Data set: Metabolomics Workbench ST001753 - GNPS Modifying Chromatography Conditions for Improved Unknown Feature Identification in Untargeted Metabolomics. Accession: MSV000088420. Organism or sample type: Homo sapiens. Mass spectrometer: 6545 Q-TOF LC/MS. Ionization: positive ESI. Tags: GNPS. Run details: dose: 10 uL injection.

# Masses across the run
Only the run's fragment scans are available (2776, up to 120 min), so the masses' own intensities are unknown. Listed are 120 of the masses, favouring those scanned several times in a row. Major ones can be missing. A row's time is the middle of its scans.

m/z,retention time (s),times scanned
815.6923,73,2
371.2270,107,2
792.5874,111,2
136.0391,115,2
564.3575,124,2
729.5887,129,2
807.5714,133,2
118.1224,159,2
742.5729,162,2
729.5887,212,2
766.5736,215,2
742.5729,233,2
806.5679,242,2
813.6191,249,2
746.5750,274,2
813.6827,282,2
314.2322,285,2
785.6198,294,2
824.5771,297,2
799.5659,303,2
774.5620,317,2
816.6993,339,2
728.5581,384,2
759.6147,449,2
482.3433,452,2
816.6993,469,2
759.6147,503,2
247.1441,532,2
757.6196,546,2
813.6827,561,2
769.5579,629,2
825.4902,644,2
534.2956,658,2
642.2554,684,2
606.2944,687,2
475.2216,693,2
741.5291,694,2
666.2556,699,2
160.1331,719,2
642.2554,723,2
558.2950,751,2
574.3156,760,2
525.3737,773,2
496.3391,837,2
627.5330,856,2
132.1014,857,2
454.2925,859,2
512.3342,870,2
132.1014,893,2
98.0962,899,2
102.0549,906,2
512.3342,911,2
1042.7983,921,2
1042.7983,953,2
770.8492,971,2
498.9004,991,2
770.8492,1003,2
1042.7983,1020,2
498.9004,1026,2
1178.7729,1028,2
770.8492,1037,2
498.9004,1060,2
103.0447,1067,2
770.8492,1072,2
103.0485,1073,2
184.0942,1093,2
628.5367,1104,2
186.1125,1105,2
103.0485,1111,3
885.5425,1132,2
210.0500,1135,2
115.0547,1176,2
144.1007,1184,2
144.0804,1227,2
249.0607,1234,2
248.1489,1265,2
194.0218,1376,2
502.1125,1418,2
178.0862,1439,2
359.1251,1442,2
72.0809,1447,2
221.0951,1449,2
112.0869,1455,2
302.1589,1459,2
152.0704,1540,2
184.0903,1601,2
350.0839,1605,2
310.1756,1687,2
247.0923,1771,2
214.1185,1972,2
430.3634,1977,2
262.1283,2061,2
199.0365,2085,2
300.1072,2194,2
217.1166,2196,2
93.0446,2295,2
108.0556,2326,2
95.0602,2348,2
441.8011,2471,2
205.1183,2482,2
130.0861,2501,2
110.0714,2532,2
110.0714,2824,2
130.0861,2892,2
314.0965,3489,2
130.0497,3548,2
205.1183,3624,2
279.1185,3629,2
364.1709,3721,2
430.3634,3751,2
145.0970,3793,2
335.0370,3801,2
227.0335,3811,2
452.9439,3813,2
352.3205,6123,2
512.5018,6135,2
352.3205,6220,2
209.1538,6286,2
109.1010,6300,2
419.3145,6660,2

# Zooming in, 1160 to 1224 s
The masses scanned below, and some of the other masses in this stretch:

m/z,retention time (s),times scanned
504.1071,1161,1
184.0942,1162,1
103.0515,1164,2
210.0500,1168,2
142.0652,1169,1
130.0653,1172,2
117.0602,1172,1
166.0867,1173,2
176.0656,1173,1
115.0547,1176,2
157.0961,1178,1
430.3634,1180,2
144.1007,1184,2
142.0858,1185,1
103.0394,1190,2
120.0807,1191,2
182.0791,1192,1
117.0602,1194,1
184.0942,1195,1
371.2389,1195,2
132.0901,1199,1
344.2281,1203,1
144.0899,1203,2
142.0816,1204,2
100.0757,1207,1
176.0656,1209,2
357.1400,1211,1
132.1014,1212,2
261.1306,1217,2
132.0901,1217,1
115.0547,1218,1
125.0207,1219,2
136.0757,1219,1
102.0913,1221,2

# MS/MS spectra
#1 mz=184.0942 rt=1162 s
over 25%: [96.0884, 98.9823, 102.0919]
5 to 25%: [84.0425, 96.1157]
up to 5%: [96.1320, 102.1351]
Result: Composition C7H15NNaO3+; not identified further. Another ion of the same compound would help confirm this.

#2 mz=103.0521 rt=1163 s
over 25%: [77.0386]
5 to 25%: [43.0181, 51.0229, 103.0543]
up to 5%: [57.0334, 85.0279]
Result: Best ion formula, uncertain: C8H7+. Confidence 0.77.
Peak assignments: 51.0229 = C4H3+ (loss of C4H4); 77.0386 = C6H5+ (loss of C2H2); 103.0543 = C8H7+ precursor

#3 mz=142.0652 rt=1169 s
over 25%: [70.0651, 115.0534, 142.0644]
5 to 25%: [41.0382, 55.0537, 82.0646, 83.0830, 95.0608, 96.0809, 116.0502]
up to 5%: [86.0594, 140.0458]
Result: Best ion formula, uncertain: C10H8N+.

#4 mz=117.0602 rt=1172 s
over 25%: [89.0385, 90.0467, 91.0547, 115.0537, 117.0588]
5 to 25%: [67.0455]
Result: No confident formula. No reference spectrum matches.

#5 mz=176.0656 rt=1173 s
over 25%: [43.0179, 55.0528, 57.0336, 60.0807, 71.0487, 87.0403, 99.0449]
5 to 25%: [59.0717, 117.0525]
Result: By mass alone: 43.0179 C2H3O+. No confident formula. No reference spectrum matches.

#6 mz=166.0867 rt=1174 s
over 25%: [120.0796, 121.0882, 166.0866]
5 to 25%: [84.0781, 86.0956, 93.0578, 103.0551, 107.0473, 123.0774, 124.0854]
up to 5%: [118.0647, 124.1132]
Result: Composition C9H12NO2+; not identified further. This scan alone may not settle the call.

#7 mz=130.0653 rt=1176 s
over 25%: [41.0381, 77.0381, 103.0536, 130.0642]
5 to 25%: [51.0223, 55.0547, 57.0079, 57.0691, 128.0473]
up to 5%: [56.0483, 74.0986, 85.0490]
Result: Composition C9H8N+; not identified further. Confidence 0.94.
Peak assignments: 41.0381 = C3H5+ (loss of C6H3N); 51.0223 = C4H3+ (loss of C5H5N); 77.0381 = C6H5+ (loss of C3H3N); 103.0536 = C8H7+ (loss of HCN); 130.0642 = C9H8N+ precursor

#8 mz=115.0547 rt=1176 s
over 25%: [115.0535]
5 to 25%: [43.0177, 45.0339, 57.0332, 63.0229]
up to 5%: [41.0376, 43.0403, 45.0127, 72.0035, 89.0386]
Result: By mass alone: 89.0386 C7H5+, 63.0229 C5H3+. No confident formula. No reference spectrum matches.

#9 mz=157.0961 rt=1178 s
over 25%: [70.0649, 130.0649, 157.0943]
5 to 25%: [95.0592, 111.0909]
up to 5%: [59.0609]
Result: By mass alone: 111.0909 C6H11N2+, 70.0649 C4H8N+. Commonly read as 70.0649 (proline immonium), though other structures fit. No confident formula. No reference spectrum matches.

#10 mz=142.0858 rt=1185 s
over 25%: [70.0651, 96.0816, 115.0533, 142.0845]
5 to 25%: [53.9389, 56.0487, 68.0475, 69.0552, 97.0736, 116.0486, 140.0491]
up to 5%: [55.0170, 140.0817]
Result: Composition C7H12NO2+; not identified further. Confidence 0.99.
Peak assignments: 56.0487 = C3H6N+ (loss of C4H6O2); 70.0651 = C4H8N+ (loss of C3H4O2); 96.0816 = C6H10N+ (loss of CH2O2)

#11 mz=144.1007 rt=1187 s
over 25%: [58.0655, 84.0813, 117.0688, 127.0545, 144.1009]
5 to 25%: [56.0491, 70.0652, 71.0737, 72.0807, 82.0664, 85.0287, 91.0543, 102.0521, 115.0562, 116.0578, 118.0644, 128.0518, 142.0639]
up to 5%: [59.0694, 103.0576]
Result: By mass alone: 85.0287 C4H5O2+, 84.0813 C5H10N+, 72.0807 C4H10N+, 70.0652 C4H8N+, 58.0655 C3H8N+, 56.0491 C3H6N+. Commonly read as 84.0813 (lysine or pipecolate immonium), 70.0652 (proline immonium), though other structures fit. No confident formula. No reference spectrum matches.

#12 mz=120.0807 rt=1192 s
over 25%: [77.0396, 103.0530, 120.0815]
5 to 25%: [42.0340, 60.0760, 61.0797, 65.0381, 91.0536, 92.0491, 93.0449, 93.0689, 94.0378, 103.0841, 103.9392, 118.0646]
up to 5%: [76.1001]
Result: Composition C8H10N+; not identified further. This scan alone may not settle the call.

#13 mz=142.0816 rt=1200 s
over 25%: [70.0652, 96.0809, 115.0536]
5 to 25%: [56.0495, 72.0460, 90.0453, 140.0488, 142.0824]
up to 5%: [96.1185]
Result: No confident formula. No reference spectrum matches.

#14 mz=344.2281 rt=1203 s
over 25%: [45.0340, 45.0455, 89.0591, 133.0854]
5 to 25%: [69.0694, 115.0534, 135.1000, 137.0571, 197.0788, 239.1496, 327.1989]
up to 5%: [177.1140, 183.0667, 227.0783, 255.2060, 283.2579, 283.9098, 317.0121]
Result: C14H30O8, seen as [M+NH4]+; assigned to heptaethylene glycol, OCCOCCOCCOCCOCCOCCOCCO. Confidence 0.94. Class: Organooxygen compounds.
Peak assignments: 45.0340 = C2H5O+; 69.0694 = C5H9+; 89.0591 = C4H9O2+ from *CCOCCO; 115.0534 = C9H7+; 133.0854 = C6H13O3+ from *CCOCCOCCO; 239.1496 = C10H23O6+ from *OCCOCCOCCOCCOCCO
Candidates for C14H30O8 [M+NH4]+, with the chance of each: heptaethylene glycol, OCCOCCOCCOCCOCCOCCOCCO 0.94; none of these 0.06

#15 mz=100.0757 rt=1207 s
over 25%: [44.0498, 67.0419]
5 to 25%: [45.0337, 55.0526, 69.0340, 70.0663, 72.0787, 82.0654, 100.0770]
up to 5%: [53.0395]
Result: Composition C5H10NO+; not identified further. Confidence 0.99.
Peak assignments: 44.0498 = C2H6N+ (loss of C3H4O); 45.0337 = C2H5O+ (loss of C3H5N); 69.0340 = C4H5O+ (loss of CH5N); 82.0654 = C5H8N+ (loss of H2O)

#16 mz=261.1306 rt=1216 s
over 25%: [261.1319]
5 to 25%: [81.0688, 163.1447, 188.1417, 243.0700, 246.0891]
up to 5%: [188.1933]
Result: Composition C10H22NaO6+; not identified further. Another ion of the same compound would help confirm this.

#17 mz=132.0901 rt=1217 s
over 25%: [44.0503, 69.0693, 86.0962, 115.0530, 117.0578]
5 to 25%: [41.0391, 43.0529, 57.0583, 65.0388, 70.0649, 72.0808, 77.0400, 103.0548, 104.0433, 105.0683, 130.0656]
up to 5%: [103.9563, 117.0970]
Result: By mass alone: 86.0962 C5H12N+, 72.0808 C4H10N+, 70.0649 C4H8N+, 69.0693 C5H9+. Commonly read as 86.0962 (leucine or isoleucine immonium), though other structures fit. No confident formula. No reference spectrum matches.

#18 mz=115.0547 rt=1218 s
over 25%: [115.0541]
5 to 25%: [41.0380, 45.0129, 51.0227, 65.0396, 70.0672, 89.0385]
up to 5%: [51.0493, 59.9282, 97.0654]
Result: By mass alone: 89.0385 C7H5+. No confident formula. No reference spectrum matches.

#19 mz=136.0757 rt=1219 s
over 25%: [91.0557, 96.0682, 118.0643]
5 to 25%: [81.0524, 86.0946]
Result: Best ion formula, uncertain: C8H10NO+.

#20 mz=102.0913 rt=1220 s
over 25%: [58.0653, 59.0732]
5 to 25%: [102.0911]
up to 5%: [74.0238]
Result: Likely Glycine betaine aldehyde, C[N+](C)(C)CC=O or a close isomer (C5H12NO, [M]+). Confidence 0.81.
Peak assignments: 58.0653 = C3H8N+ (loss of C2H4O); 102.0911 = C5H12NO+ precursor
Candidates for C5H12NO [M]+, with the chance of each: Glycine betaine aldehyde, C[N+](C)(C)CC=O 0.46; none of these 0.54

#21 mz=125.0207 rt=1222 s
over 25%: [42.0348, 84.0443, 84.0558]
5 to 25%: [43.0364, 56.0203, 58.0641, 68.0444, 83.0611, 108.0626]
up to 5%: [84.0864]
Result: Composition C4H6NaO3+; not identified further. Another ion of the same compound would help confirm this. Much of the strong signal is not assigned to this ion.

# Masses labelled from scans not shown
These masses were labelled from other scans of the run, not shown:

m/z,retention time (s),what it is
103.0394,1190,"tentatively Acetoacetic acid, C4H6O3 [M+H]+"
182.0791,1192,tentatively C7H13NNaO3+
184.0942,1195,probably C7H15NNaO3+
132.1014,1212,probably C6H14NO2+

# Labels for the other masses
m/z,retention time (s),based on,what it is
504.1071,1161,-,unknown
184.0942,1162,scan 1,probably C7H15NNaO3+
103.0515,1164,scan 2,tentatively C8H7+
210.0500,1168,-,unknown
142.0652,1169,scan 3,tentatively C10H8N+
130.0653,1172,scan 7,C9H8N+
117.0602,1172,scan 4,unknown
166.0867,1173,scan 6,probably C9H12NO2+
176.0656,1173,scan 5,unknown
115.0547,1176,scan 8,unknown
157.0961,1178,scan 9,unknown
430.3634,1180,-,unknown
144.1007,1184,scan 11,unknown
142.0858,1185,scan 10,C7H12NO2+
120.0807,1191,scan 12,probably C8H10N+
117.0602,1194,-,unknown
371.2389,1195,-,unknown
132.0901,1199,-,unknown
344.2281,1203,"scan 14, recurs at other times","heptaethylene glycol, C14H30O8 [M+NH4]+, usually a lab contaminant (perhaps background, or a peak's tail)"
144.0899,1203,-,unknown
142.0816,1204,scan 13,unknown
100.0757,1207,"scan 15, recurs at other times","C5H10NO+ (perhaps background, or a peak's tail)"
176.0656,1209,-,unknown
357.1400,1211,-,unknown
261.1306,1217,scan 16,probably C10H22NaO6+
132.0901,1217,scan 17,unknown
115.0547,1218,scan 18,unknown
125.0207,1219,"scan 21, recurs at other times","probably C4H6NaO3+ (the spectrum may be mixed) (perhaps background, or a peak's tail)"
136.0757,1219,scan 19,tentatively C8H10NO+
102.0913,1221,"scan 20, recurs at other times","likely Glycine betaine aldehyde or an isomer, C5H12NO [M]+ (perhaps background, or a peak's tail)"